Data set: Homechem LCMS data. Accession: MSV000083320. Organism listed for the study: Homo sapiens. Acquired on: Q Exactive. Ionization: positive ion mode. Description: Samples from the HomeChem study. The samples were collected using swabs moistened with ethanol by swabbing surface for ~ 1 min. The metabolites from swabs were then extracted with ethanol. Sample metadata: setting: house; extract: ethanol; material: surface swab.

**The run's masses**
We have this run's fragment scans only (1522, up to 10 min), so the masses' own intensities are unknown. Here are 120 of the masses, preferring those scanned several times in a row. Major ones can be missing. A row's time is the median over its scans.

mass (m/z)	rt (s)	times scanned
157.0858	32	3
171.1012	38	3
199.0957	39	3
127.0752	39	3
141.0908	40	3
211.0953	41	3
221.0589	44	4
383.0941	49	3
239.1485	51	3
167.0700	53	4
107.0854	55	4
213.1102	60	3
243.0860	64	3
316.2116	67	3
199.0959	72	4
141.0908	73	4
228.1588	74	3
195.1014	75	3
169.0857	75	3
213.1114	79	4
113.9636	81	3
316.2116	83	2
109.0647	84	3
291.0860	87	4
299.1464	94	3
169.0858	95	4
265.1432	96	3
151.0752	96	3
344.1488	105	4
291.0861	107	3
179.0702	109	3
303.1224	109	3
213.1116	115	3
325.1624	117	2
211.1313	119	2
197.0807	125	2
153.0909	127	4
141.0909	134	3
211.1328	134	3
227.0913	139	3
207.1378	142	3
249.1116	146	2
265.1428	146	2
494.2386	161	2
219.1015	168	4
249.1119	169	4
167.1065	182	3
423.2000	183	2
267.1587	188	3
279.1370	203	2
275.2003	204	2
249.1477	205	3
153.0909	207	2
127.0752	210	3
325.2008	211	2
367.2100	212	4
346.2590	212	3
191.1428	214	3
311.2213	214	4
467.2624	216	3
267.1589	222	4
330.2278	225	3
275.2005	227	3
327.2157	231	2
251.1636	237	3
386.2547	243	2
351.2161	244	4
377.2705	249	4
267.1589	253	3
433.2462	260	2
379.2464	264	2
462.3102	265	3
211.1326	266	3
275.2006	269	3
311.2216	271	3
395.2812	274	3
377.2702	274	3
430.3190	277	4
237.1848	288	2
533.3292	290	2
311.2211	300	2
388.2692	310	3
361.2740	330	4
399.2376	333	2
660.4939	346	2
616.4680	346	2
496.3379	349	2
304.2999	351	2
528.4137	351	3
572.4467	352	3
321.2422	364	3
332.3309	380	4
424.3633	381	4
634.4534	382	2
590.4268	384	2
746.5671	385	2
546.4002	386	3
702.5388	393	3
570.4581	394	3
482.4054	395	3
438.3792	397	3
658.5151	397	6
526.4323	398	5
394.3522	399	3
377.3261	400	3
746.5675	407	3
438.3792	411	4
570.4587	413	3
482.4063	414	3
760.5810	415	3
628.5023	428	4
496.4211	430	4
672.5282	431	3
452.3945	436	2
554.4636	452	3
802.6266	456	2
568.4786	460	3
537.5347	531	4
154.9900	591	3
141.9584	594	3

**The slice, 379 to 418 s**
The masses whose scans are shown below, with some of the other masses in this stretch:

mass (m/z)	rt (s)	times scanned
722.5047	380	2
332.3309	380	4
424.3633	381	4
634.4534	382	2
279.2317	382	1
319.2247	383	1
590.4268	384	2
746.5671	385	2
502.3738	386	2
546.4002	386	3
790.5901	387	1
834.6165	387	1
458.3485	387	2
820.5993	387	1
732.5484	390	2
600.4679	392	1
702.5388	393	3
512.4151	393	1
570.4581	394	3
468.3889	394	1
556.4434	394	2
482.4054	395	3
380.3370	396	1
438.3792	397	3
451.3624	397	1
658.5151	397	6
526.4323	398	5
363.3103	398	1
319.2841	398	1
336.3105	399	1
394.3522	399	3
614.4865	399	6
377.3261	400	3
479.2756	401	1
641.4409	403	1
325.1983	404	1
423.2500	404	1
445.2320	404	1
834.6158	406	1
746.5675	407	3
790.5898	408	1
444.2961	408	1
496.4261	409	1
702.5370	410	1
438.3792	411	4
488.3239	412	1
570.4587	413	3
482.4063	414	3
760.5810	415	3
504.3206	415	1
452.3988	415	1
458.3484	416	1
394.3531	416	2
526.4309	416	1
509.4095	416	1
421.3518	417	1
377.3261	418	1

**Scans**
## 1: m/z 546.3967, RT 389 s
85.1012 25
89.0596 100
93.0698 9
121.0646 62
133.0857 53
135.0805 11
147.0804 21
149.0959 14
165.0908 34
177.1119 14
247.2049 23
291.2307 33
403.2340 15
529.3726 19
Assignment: [M+NH4]+ of C29H52O8; a weak lead is CCCCCCCCCc1ccc(OCCOCCOCCOCCOCCOCCOCCO)cc1 or something close to it.
Chance of each structure for C29H52O8 [M+NH4]+: CCCCCCCCCc1ccc(OCCOCCOCCOCCOCCOCCOCCO)cc1 (0.23) | CCCCCCC(C)(C)c1ccc(OCCOCCOCCOCCOCCOCCOCCO)cc1 (0.11) | CCCCCCCCCc1ccccc1OCCOCCOCCOCCOCCOCCOCCO (0.05) | CCC(C)CCC(CC)c1ccc(OCCOCCOCCOCCOCCOCCOCCO)cc1 (0.04) | not listed (0.57)
Peaks: m/z 85.1012 C6H13+ | m/z 93.0698 C7H9+ | m/z 121.0646 C8H9O+ | m/z 135.0805 C9H11O+ | m/z 147.0804 C10H11O+ | m/z 149.0959 C10H13O+ | m/z 165.0908 C10H13O2+ | m/z 247.2049 C17H27O+ | m/z 291.2307 C19H31O2+ | m/z 529.3726 C29H53O8+ (NH3 lost)

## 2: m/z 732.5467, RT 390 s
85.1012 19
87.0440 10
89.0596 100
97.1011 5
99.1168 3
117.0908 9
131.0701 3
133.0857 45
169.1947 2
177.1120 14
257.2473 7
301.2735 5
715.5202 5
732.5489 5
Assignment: [M+NH4]+ of C36H74O13; a weak lead is CCCCCCCCCCCCOCCOCCOCCOCCOCCOCCOCCOCCOCCOCCOCCOCCO or something close to it. Likely class: Organooxygen compounds.
Peaks: m/z 85.1012 C6H13+ | m/z 87.0440 C4H7O2+ | m/z 89.0596 C4H9O2+ | m/z 97.1011 C7H13+ | m/z 117.0908 C6H13O2+ | m/z 133.0857 C6H13O3+ | m/z 177.1120 C8H17O4+ | m/z 257.2473 C16H33O2+ | m/z 301.2735 C18H37O3+ | m/z 715.5202 C36H75O13+ (NH3 lost) | m/z 732.5489 C36H78NO13+ precursor

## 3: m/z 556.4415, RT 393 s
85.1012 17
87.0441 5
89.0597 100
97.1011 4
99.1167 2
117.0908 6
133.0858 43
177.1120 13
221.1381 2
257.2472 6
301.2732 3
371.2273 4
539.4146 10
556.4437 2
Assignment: [M+NH4]+ of C28H58O9; a weak lead is Octaethylene glycol monododecyl ether, CCCCCCCCCCCCOCCOCCOCCOCCOCCOCCOCCOCCO or something close to it.
Peaks: m/z 85.1012 C6H13+ | m/z 87.0441 C4H7O2+ | m/z 89.0597 C4H9O2+ | m/z 117.0908 C6H13O2+ | m/z 133.0858 C6H13O3+ | m/z 177.1120 C8H17O4+ | m/z 257.2472 C16H33O2+ | m/z 539.4146 C28H59O9+ (NH3 lost) | m/z 556.4437 C28H62NO9+ precursor

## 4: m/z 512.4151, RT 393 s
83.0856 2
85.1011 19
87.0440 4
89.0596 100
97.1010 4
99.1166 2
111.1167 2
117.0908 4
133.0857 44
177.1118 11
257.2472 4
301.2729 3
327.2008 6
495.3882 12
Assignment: Likely Dodecylheptaglycol, CCCCCCCCCCCCOCCOCCOCCOCCOCCOCCOCCO or a close isomer (C26H54O8, [M+NH4]+). Likely class: Organooxygen compounds.
Peaks: m/z 85.1011 C6H13+ | m/z 87.0440 C4H7O2+ | m/z 89.0596 C4H9O2+ | m/z 117.0908 C6H13O2+ | m/z 133.0857 C6H13O3+ | m/z 177.1118 C8H17O4+ | m/z 257.2472 C16H33O2+ | m/z 327.2008 C14H31O8+ | m/z 495.3882 C26H55O8+ (NH3 lost)

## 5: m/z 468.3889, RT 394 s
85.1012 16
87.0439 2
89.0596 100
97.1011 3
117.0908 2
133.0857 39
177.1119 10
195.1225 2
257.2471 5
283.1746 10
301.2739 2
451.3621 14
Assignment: Likely formula C24H50O7 ([M+NH4]+, ion C24H54NO7+). Likely class: Organooxygen compounds.
Chance of each structure for C24H50O7 [M+NH4]+: Hexaethylene glycol monododecyl ether, CCCCCCCCCCCCOCCOCCOCCOCCOCCOCCO (0.38) | CCCCCCCCCCC(C)OCCOCCOCCOCCOCCOCCO (in silico) (0.05) | not listed (0.57)
Peaks: m/z 85.1012 C6H13+ | m/z 257.2471 C16H33O2+ | m/z 283.1746 C12H27O7+ | m/z 451.3621 C24H51O7+ (NH3 lost)

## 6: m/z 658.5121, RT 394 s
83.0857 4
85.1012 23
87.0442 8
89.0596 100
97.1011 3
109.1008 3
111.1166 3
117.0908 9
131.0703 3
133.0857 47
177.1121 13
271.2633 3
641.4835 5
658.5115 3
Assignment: [M+NH4]+ of C33H68O11; a weak lead is C13-Alcohol-10-ethoxylate, CCCCCCCCCCCCCOCCOCCOCCOCCOCCOCCOCCOCCOCCOCCO or something close to it. Likely class: Organooxygen compounds.
Chance of each structure for C33H68O11 [M+NH4]+: C13-Alcohol-10-ethoxylate, CCCCCCCCCCCCCOCCOCCOCCOCCOCCOCCOCCOCCOCCOCCO (0.41) | CC(C)CCCCCCCCCCOCCOCCOCCOCCOCCOCCOCCOCCOCCOCCO (0.05) | not listed (0.54)
Peaks: m/z 85.1012 C6H13+ | m/z 87.0442 C4H7O2+ | m/z 89.0596 C4H9O2+ | m/z 117.0908 C6H13O2+ | m/z 133.0857 C6H13O3+ | m/z 177.1121 C8H17O4+ | m/z 641.4835 C33H69O11+ (NH3 lost) | m/z 658.5115 C33H72NO11+ precursor

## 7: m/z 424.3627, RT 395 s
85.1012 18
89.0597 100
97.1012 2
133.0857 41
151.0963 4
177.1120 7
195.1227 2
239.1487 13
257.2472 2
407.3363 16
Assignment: Likely Laureth-5, CCCCCCCCCCCCOCCOCCOCCOCCOCCO or a close isomer (C22H46O6, [M+NH4]+).
Peaks: m/z 85.1012 C6H13+ | m/z 239.1487 C10H23O6+ | m/z 407.3363 C22H47O6+ (NH3 lost)

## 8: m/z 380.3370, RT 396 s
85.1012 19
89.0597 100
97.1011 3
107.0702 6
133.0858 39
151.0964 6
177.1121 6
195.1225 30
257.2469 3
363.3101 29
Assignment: Likely 3,6,9,12-Tetraoxatetracosan-1-ol, CCCCCCCCCCCCOCCOCCOCCOCCO or a close isomer (C20H42O5, [M+NH4]+). Likely class: Organooxygen compounds.
Peaks: m/z 85.1012 C6H13+ | m/z 107.0702 C4H11O3+ | m/z 151.0964 C6H15O4+ | m/z 195.1225 C8H19O5+ | m/z 363.3101 C20H43O5+ (NH3 lost)

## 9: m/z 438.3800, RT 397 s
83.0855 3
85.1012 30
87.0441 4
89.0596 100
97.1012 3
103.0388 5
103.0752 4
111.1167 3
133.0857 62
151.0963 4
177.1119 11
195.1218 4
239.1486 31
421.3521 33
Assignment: Ion formula probably C23H52NO6+. A better scan would help confirm this.
Chance of each structure for C23H48O6 [M+NH4]+: 2-[2-[2-[2-(2-tridecoxyethoxy)ethoxy]ethoxy]ethoxy]ethanol, CCCCCCCCCCCCCOCCOCCOCCOCCOCCO (0.16) | not listed (0.84)
Peaks: m/z 85.1012 C6H13+ | m/z 103.0388 C4H7O3+ | m/z 103.0752 C5H11O2+ | m/z 151.0963 C6H15O4+ | m/z 239.1486 C10H23O6+ | m/z 421.3521 C23H49O6+ (NH3 lost)

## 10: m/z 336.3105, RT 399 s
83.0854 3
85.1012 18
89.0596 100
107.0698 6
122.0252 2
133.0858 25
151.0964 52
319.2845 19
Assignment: Likely Triethylene Glycol Monododecyl Ether, CCCCCCCCCCCCOCCOCCOCCO or a close isomer (C18H38O4, [M+NH4]+). Likely class: Organooxygen compounds.
Peaks: m/z 85.1012 C6H13+ | m/z 107.0698 C4H11O3+ | m/z 151.0964 C6H15O4+ | m/z 319.2845 C18H39O4+ (NH3 lost)

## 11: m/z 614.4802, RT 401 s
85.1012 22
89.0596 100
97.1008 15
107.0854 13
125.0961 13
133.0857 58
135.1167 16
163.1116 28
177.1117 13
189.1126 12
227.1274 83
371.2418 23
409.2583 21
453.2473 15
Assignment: Likely formula C31H64O10 ([M+NH4]+, ion C31H68NO10+). Likely class: Organooxygen compounds. A better scan would help confirm this.
Peaks: m/z 85.1012 C6H13+ | m/z 89.0596 C4H9O2+ | m/z 97.1008 C7H13+ | m/z 107.0854 C8H11+ | m/z 125.0961 C8H13O+ | m/z 133.0857 C6H13O3+ | m/z 135.1167 C10H15+ | m/z 163.1116 C11H15O+ | m/z 177.1117 C8H17O4+ | m/z 189.1126 C9H17O4+ | m/z 227.1274 C12H19O4+

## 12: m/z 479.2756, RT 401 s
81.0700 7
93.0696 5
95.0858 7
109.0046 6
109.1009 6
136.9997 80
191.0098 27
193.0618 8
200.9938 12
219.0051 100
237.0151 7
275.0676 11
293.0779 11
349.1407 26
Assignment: Tentative formulas, best first: C23H44O8P+ 0.62. If right, neutral C23H43O8P, [M+H]+. If C23H44O8P+: peaks explained: 349.1407 C15H26O7P+, 293.0779 C11H18O7P+, 237.0151 C7H10O7P+, 219.0051 C7H8O6P+, 200.9938 C7H6O5P+, 193.0618 C7H14O4P+, 191.0098 C6H8O5P+, 136.9997 C3H6O4P+, 109.1009 C8H13+, 109.0046 C2H6O3P+, 95.0858 C7H11+, 93.0696 C7H9+, 81.0700 C6H9+.

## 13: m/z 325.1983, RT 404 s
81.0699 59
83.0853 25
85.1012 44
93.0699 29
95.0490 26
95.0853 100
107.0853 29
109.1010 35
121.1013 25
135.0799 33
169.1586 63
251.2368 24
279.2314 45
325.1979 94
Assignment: Likely formula C16H30O5 ([M+Na]+, ion C16H30NaO5+). Another ion of the same compound would help confirm this.
Peaks: m/z 81.0699 C6H9+ | m/z 83.0853 C6H11+ | m/z 85.1012 C6H13+ | m/z 93.0699 C7H9+ | m/z 95.0490 C6H7O+ | m/z 95.0853 C7H11+ | m/z 107.0853 C8H11+ | m/z 109.1010 C8H13+ | m/z 121.1013 C9H13+ | m/z 135.0799 C9H11O+ | m/z 169.1586 C11H21O+ | m/z 325.1979 C16H30NaO5+ precursor

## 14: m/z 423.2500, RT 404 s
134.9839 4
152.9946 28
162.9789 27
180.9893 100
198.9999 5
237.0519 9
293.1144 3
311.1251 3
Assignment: Tentatively dibutyl 2-dibutoxyphosphorylbutanedioate, CCCCOC(=O)CC(C(=O)OCCCC)P(=O)(OCCCC)OCCCC (C20H39O7P, [M+H]+). Likely class: Organic phosphonic acids and derivatives.
Chance of each structure for C20H39O7P [M+H]+: dibutyl 2-dibutoxyphosphorylbutanedioate, CCCCOC(=O)CC(C(=O)OCCCC)P(=O)(OCCCC)OCCCC (0.63) | not listed (0.37)
Peaks: m/z 152.9946 C3H6O5P+ | m/z 162.9789 C4H4O5P+ | m/z 180.9893 C4H6O6P+ | m/z 198.9999 C4H8O7P+ | m/z 237.0519 C8H14O6P+

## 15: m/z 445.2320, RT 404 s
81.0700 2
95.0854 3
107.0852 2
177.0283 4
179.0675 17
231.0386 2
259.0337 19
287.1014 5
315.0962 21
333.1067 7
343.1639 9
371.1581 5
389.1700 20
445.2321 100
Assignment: Comes out with scan 14, and together they fit one molecule, C20H39O7P, as [M+H]+ there and [M+Na]+ here. Tentatively dibutyl 2-dibutoxyphosphorylbutanedioate, CCCCOC(=O)CC(C(=O)OCCCC)P(=O)(OCCCC)OCCCC (C20H39O7P, [M+Na]+). Likely class: Organic phosphonic acids and derivatives.
Chance of each structure for C20H39O7P [M+Na]+: dibutyl 2-dibutoxyphosphorylbutanedioate, CCCCOC(=O)CC(C(=O)OCCCC)P(=O)(OCCCC)OCCCC (0.53) | CC(C)COC(=O)CC(C(=O)OCC(C)C)P(=O)(OCC(C)C)OCC(C)C (in silico) (0.06) | not listed (0.41)
Peaks: m/z 81.0700 C6H9+ | m/z 95.0854 C7H11+ | m/z 107.0852 C8H11+ | m/z 177.0283 C4H11NaO4P+ | m/z 179.0675 C8H12NaO3+ | m/z 231.0386 C7H13NaO5P+ | m/z 259.0337 C8H13NaO6P+ | m/z 287.1014 C11H21NaO5P+ | m/z 315.0962 C12H21NaO6P+ | m/z 333.1067 C12H23NaO7P+ | m/z 343.1639 C15H29NaO5P+ | m/z 371.1581 C16H29NaO6P+ (C4H10O lost) | m/z 389.1700 C16H31NaO7P+ (C4H8 lost) | m/z 445.2321 C20H39NaO7P+ precursor

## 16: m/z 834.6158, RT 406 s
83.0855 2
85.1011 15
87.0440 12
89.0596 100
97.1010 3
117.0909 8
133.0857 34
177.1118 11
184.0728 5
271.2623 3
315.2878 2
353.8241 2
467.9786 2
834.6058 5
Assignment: [M+NH4]+ of C41H84O15; a weak lead is CCCCCCCCCCCCCOCCOCCOCCOCCOCCOCCOCCOCCOCCOCCOCCOCCOCCOCCO or something close to it. Likely class: Organooxygen compounds.
Chance of each structure for C41H84O15 [M+NH4]+: CCCCCCCCCCCCCOCCOCCOCCOCCOCCOCCOCCOCCOCCOCCOCCOCCOCCOCCO (0.37) | CC(C)CCCCCCCCCCOCCOCCOCCOCCOCCOCCOCCOCCOCCOCCOCCOCCOCCOCCO (0.05) | not listed (0.58)
Peaks: m/z 85.1011 C6H13+ | m/z 87.0440 C4H7O2+ | m/z 89.0596 C4H9O2+ | m/z 117.0909 C6H13O2+ | m/z 133.0857 C6H13O3+ | m/z 177.1118 C8H17O4+ | m/z 834.6058 C41H88NO15+ precursor

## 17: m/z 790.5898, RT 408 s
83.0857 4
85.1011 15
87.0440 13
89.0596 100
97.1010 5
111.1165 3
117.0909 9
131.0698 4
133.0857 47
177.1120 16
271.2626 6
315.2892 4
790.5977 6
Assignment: Likely formula C39H80O14 ([M+NH4]+, ion C39H84NO14+).
Chance of each structure for C39H80O14 [M+NH4]+: CCCCCCCCCCCCCOCCOCCOCCOCCOCCOCCOCCOCCOCCOCCOCCOCCOCCO (0.45) | CC(C)CCCCCCCCCCOCCOCCOCCOCCOCCOCCOCCOCCOCCOCCOCCOCCOCCO (0.05) | not listed (0.50)
Peaks: m/z 85.1011 C6H13+ | m/z 87.0440 C4H7O2+ | m/z 89.0596 C4H9O2+ | m/z 97.1010 C7H13+ | m/z 117.0909 C6H13O2+ | m/z 131.0698 C6H11O3+ | m/z 133.0857 C6H13O3+ | m/z 177.1120 C8H17O4+ | m/z 271.2626 C17H35O2+

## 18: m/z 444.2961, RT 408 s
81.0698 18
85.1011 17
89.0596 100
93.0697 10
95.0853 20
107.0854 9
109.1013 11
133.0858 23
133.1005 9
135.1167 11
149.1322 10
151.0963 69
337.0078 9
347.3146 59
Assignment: Low-mass fragments fit 151.0963 C6H15O4+, 149.1322 C11H17+, 135.1167 C10H15+, 133.1005 C10H13+, 133.0858 C6H13O3+, 109.1013 C8H13+, 107.0854 C8H11+, 95.0853 C7H11+, 93.0697 C7H9+, 89.0596 C4H9O2+, 85.1011 C6H13+, 81.0698 C6H9+.

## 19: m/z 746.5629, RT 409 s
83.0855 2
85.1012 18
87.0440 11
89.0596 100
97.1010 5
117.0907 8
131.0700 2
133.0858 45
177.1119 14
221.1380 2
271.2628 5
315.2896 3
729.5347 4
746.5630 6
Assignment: [M+NH4]+ of C37H76O13; a weak lead is CCCCCCCCCCCCCOCCOCCOCCOCCOCCOCCOCCOCCOCCOCCOCCOCCO or something close to it.
Chance of each structure for C37H76O13 [M+NH4]+: CCCCCCCCCCCCCOCCOCCOCCOCCOCCOCCOCCOCCOCCOCCOCCOCCO (0.37) | CC(C)CCCCCCCCCCOCCOCCOCCOCCOCCOCCOCCOCCOCCOCCOCCOCCO (0.04) | not listed (0.59)
Peaks: m/z 85.1012 C6H13+ | m/z 87.0440 C4H7O2+ | m/z 89.0596 C4H9O2+ | m/z 97.1010 C7H13+ | m/z 117.0907 C6H13O2+ | m/z 133.0858 C6H13O3+ | m/z 177.1119 C8H17O4+ | m/z 271.2628 C17H35O2+ | m/z 729.5347 C37H77O13+ (NH3 lost) | m/z 746.5630 C37H80NO13+ precursor

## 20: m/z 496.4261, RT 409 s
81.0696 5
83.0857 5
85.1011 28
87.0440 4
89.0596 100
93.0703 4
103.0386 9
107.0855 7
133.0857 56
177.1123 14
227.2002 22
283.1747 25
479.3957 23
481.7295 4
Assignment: Low-mass fragments fit 133.0857 C6H13O3+, 107.0855 C8H11+, 103.0386 C4H7O3+, 89.0596 C4H9O2+, 85.1011 C6H13+, 81.0696 C6H9+.

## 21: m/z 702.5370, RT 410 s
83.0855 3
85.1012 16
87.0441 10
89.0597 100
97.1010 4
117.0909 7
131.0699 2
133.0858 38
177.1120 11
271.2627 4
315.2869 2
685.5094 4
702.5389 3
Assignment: Likely formula C35H72O12 ([M+NH4]+, ion C35H76NO12+). Likely class: Organooxygen compounds.
Chance of each structure for C35H72O12 [M+NH4]+: CCCCCCCCCCCCCOCCOCCOCCOCCOCCOCCOCCOCCOCCOCCOCCO (0.47) | CC(C)CCCCCCCCCCOCCOCCOCCOCCOCCOCCOCCOCCOCCOCCOCCO (0.04) | not listed (0.49)
Peaks: m/z 85.1012 C6H13+ | m/z 87.0441 C4H7O2+ | m/z 89.0597 C4H9O2+ | m/z 117.0909 C6H13O2+ | m/z 133.0858 C6H13O3+ | m/z 177.1120 C8H17O4+ | m/z 685.5094 C35H73O12+ (NH3 lost) | m/z 702.5389 C35H76NO12+ precursor

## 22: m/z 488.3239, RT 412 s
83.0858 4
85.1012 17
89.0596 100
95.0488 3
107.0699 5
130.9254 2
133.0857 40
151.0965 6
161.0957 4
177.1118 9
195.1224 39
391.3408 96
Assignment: Likely CCCCCCCCCCCCCCOCCOCCOCCOCCOS(=O)(=O)O or a close isomer (C22H46O8S, [M+NH4]+).
Peaks: m/z 83.0858 C6H11+ | m/z 85.1012 C6H13+ | m/z 89.0596 C4H9O2+ | m/z 107.0699 C4H11O3+ | m/z 133.0857 C6H13O3+ | m/z 151.0965 C6H15O4+ | m/z 161.0957 C11H13O+ | m/z 177.1118 C8H17O4+ | m/z 195.1224 C8H19O5+ | m/z 391.3408 C22H47O5+ (H3NO3S lost)

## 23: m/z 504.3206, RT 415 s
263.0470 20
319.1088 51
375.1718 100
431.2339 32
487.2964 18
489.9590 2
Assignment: Tentatively CC(C)(C)c1cc2c(c(C(C)(C)C)c1)OP(=O)(O)Oc1c(cc(C(C)(C)C)cc1C(C)(C)C)C2 (C29H43O4P, [M+NH4]+).
Chance of each structure for C29H43O4P [M+NH4]+: CC(C)(C)c1cc2c(c(C(C)(C)C)c1)OP(=O)(O)Oc1c(cc(C(C)(C)C)cc1C(C)(C)C)C2 (0.63) | not listed (0.37)
Peaks: m/z 263.0470 C13H12O4P+ | m/z 319.1088 C17H20O4P+ | m/z 375.1718 C21H28O4P+ | m/z 431.2339 C25H36O4P+ (C4H11N lost) | m/z 487.2964 C29H44O4P+ (NH3 lost)

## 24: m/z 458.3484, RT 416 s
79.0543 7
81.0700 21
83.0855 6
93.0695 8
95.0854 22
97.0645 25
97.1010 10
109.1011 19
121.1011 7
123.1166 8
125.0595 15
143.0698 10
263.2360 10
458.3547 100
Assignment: Low-mass fragments fit 143.0698 C7H11O3+, 125.0595 C7H9O2+, 123.1166 C9H15+, 121.1011 C9H13+, 109.1011 C8H13+, 97.1010 C7H13+, 97.0645 C6H9O+, 95.0854 C7H11+, 93.0695 C7H9+, 83.0855 C6H11+, 81.0700 C6H9+, 79.0543 C6H7+. Tentative formulas, best first: C25H48NO6+ 0.44.

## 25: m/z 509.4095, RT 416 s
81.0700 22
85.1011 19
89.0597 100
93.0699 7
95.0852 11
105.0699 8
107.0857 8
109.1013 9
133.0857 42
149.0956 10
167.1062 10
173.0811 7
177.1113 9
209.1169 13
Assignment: Low-mass fragments fit 149.0956 C10H13O+, 133.0857 C6H13O3+, 109.1013 C8H13+, 107.0857 C8H11+, 105.0699 C8H9+, 95.0852 C7H11+, 93.0699 C7H9+, 89.0597 C4H9O2+, 85.1011 C6H13+, 81.0700 C6H9+.

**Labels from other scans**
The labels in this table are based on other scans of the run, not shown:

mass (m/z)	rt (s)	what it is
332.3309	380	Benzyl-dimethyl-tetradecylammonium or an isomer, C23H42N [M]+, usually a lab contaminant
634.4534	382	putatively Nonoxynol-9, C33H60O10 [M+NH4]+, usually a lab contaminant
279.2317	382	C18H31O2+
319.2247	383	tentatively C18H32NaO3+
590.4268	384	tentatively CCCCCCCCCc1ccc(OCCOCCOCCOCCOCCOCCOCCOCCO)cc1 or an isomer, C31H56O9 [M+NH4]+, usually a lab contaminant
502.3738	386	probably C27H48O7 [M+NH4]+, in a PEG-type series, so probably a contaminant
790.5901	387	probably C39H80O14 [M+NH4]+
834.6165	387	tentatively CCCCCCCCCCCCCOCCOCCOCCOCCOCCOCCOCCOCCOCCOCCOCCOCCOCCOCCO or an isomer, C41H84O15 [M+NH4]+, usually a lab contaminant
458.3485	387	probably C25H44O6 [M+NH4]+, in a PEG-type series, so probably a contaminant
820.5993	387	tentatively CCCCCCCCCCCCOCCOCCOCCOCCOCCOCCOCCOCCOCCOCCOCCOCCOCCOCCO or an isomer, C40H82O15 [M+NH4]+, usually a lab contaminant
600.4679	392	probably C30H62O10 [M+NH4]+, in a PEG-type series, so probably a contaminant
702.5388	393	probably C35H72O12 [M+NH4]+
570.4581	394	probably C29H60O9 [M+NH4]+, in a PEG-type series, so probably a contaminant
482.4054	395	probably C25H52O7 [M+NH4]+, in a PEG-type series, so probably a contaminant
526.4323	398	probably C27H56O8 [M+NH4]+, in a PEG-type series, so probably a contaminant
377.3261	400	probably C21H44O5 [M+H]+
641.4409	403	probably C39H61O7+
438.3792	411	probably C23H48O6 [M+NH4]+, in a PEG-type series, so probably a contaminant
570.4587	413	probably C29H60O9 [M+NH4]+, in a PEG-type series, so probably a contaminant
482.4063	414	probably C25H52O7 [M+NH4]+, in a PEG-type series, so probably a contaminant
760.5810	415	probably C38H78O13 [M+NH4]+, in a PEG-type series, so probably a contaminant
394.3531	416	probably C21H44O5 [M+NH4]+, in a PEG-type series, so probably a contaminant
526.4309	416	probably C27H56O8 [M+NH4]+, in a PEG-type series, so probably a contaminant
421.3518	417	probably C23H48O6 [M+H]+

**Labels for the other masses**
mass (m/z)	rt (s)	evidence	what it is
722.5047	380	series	probably a PEG-type polymer or detergent, in a series with steps of C2H4O
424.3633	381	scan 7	likely Laureth-5 or an isomer, C22H46O6 [M+NH4]+, usually a lab contaminant
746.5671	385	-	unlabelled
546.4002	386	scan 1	tentatively CCCCCCCCCc1ccc(OCCOCCOCCOCCOCCOCCOCCO)cc1 or an isomer, C29H52O8 [M+NH4]+, usually a lab contaminant
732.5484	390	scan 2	tentatively CCCCCCCCCCCCOCCOCCOCCOCCOCCOCCOCCOCCOCCOCCOCCOCCO or an isomer, C36H74O13 [M+NH4]+, usually a lab contaminant
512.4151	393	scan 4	likely Dodecylheptaglycol or an isomer, C26H54O8 [M+NH4]+, usually a lab contaminant
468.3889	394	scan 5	probably C24H50O7 [M+NH4]+, in a PEG-type series, so probably a contaminant
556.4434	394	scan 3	tentatively Octaethylene glycol monododecyl ether or an isomer, C28H58O9 [M+NH4]+, usually a lab contaminant
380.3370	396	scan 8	likely 3,6,9,12-Tetraoxatetracosan-1-ol or an isomer, C20H42O5 [M+NH4]+, usually a lab contaminant
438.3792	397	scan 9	tentatively C23H52NO6+, in a PEG-type series, so probably a contaminant
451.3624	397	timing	probably [M+H]+ of the molecule that gives 468.3889 (C24H50O7), in a PEG-type series, so probably a contaminant
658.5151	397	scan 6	tentatively C13-Alcohol-10-ethoxylate or an isomer, C33H68O11 [M+NH4]+, usually a lab contaminant
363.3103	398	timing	probably [M+H]+ of the molecule that gives 380.3370 (likely 3,6,9,12-Tetraoxatetracosan-1-ol or an isomer), usually a lab contaminant
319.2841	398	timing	probably [M+H]+ of the molecule that gives 336.3105 (likely Triethylene Glycol Monododecyl Ether or an isomer), usually a lab contaminant
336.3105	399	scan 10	likely Triethylene Glycol Monododecyl Ether or an isomer, C18H38O4 [M+NH4]+, usually a lab contaminant
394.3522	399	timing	probably [M+NH4]+ of the molecule that gives 377.3261 (C21H44O5)
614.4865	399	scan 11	probably C31H64O10 [M+NH4]+
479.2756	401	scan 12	unlabelled
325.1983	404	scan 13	probably C16H30O5 [M+Na]+
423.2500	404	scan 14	tentatively dibutyl 2-dibutoxyphosphorylbutanedioate, C20H39O7P [M+H]+, usually a lab contaminant
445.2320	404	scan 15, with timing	probably [M+Na]+ of the molecule that gives 423.2500 (tentatively dibutyl 2-dibutoxyphosphorylbutanedioate), usually a lab contaminant
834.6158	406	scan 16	tentatively CCCCCCCCCCCCCOCCOCCOCCOCCOCCOCCOCCOCCOCCOCCOCCOCCOCCOCCO or an isomer, C41H84O15 [M+NH4]+, usually a lab contaminant
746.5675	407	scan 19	tentatively CCCCCCCCCCCCCOCCOCCOCCOCCOCCOCCOCCOCCOCCOCCOCCOCCO or an isomer, C37H76O13 [M+NH4]+, usually a lab contaminant
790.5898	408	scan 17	probably C39H80O14 [M+NH4]+
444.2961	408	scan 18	unlabelled
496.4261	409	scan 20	unlabelled
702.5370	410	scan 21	probably C35H72O12 [M+NH4]+
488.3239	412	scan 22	likely CCCCCCCCCCCCCCOCCOCCOCCOCCOS(=O)(=O)O or an isomer, C22H46O8S [M+NH4]+, usually a lab contaminant
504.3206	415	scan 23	tentatively CC(C)(C)c1cc2c(c(C(C)(C)C)c1)OP(=O)(O)Oc1c(cc(C(C)(C)C)cc1C(C)(C)C)C2, C29H43O4P [M+NH4]+, usually a lab contaminant
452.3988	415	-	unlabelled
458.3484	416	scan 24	unlabelled
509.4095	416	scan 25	unlabelled
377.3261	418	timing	probably [M+H]+ of the molecule that gives 394.3531 (C21H44O5), in a PEG-type series, so probably a contaminant

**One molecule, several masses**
- At 394 s, 2 masses probably come from one molecule, C24H50O7, in a PEG-type series, so probably a contaminant: 468.3889 [M+NH4]+ and 451.3624 [M+H]+.
- At 396 s, 2 masses probably come from one molecule, likely 3,6,9,12-Tetraoxatetracosan-1-ol or an isomer (C20H42O5), usually a lab contaminant: 380.3370 [M+NH4]+ and 363.3103 [M+H]+.
- At 399 s, 2 masses probably come from one molecule, likely Triethylene Glycol Monododecyl Ether or an isomer (C18H38O4), usually a lab contaminant: 336.3105 [M+NH4]+ and 319.2841 [M+H]+.
- At 400 s, 2 masses probably come from one molecule, C21H44O5: 377.3261 [M+H]+ and 394.3522 [M+NH4]+.
- At 404 s, 2 masses probably come from one molecule, tentatively dibutyl 2-dibutoxyphosphorylbutanedioate (C20H39O7P), usually a lab contaminant: 423.2500 [M+H]+ and 445.2320 [M+Na]+.
- At 416 s, 2 masses probably come from one molecule, C21H44O5, in a PEG-type series, so probably a contaminant: 394.3531 [M+NH4]+ and 377.3261 [M+H]+.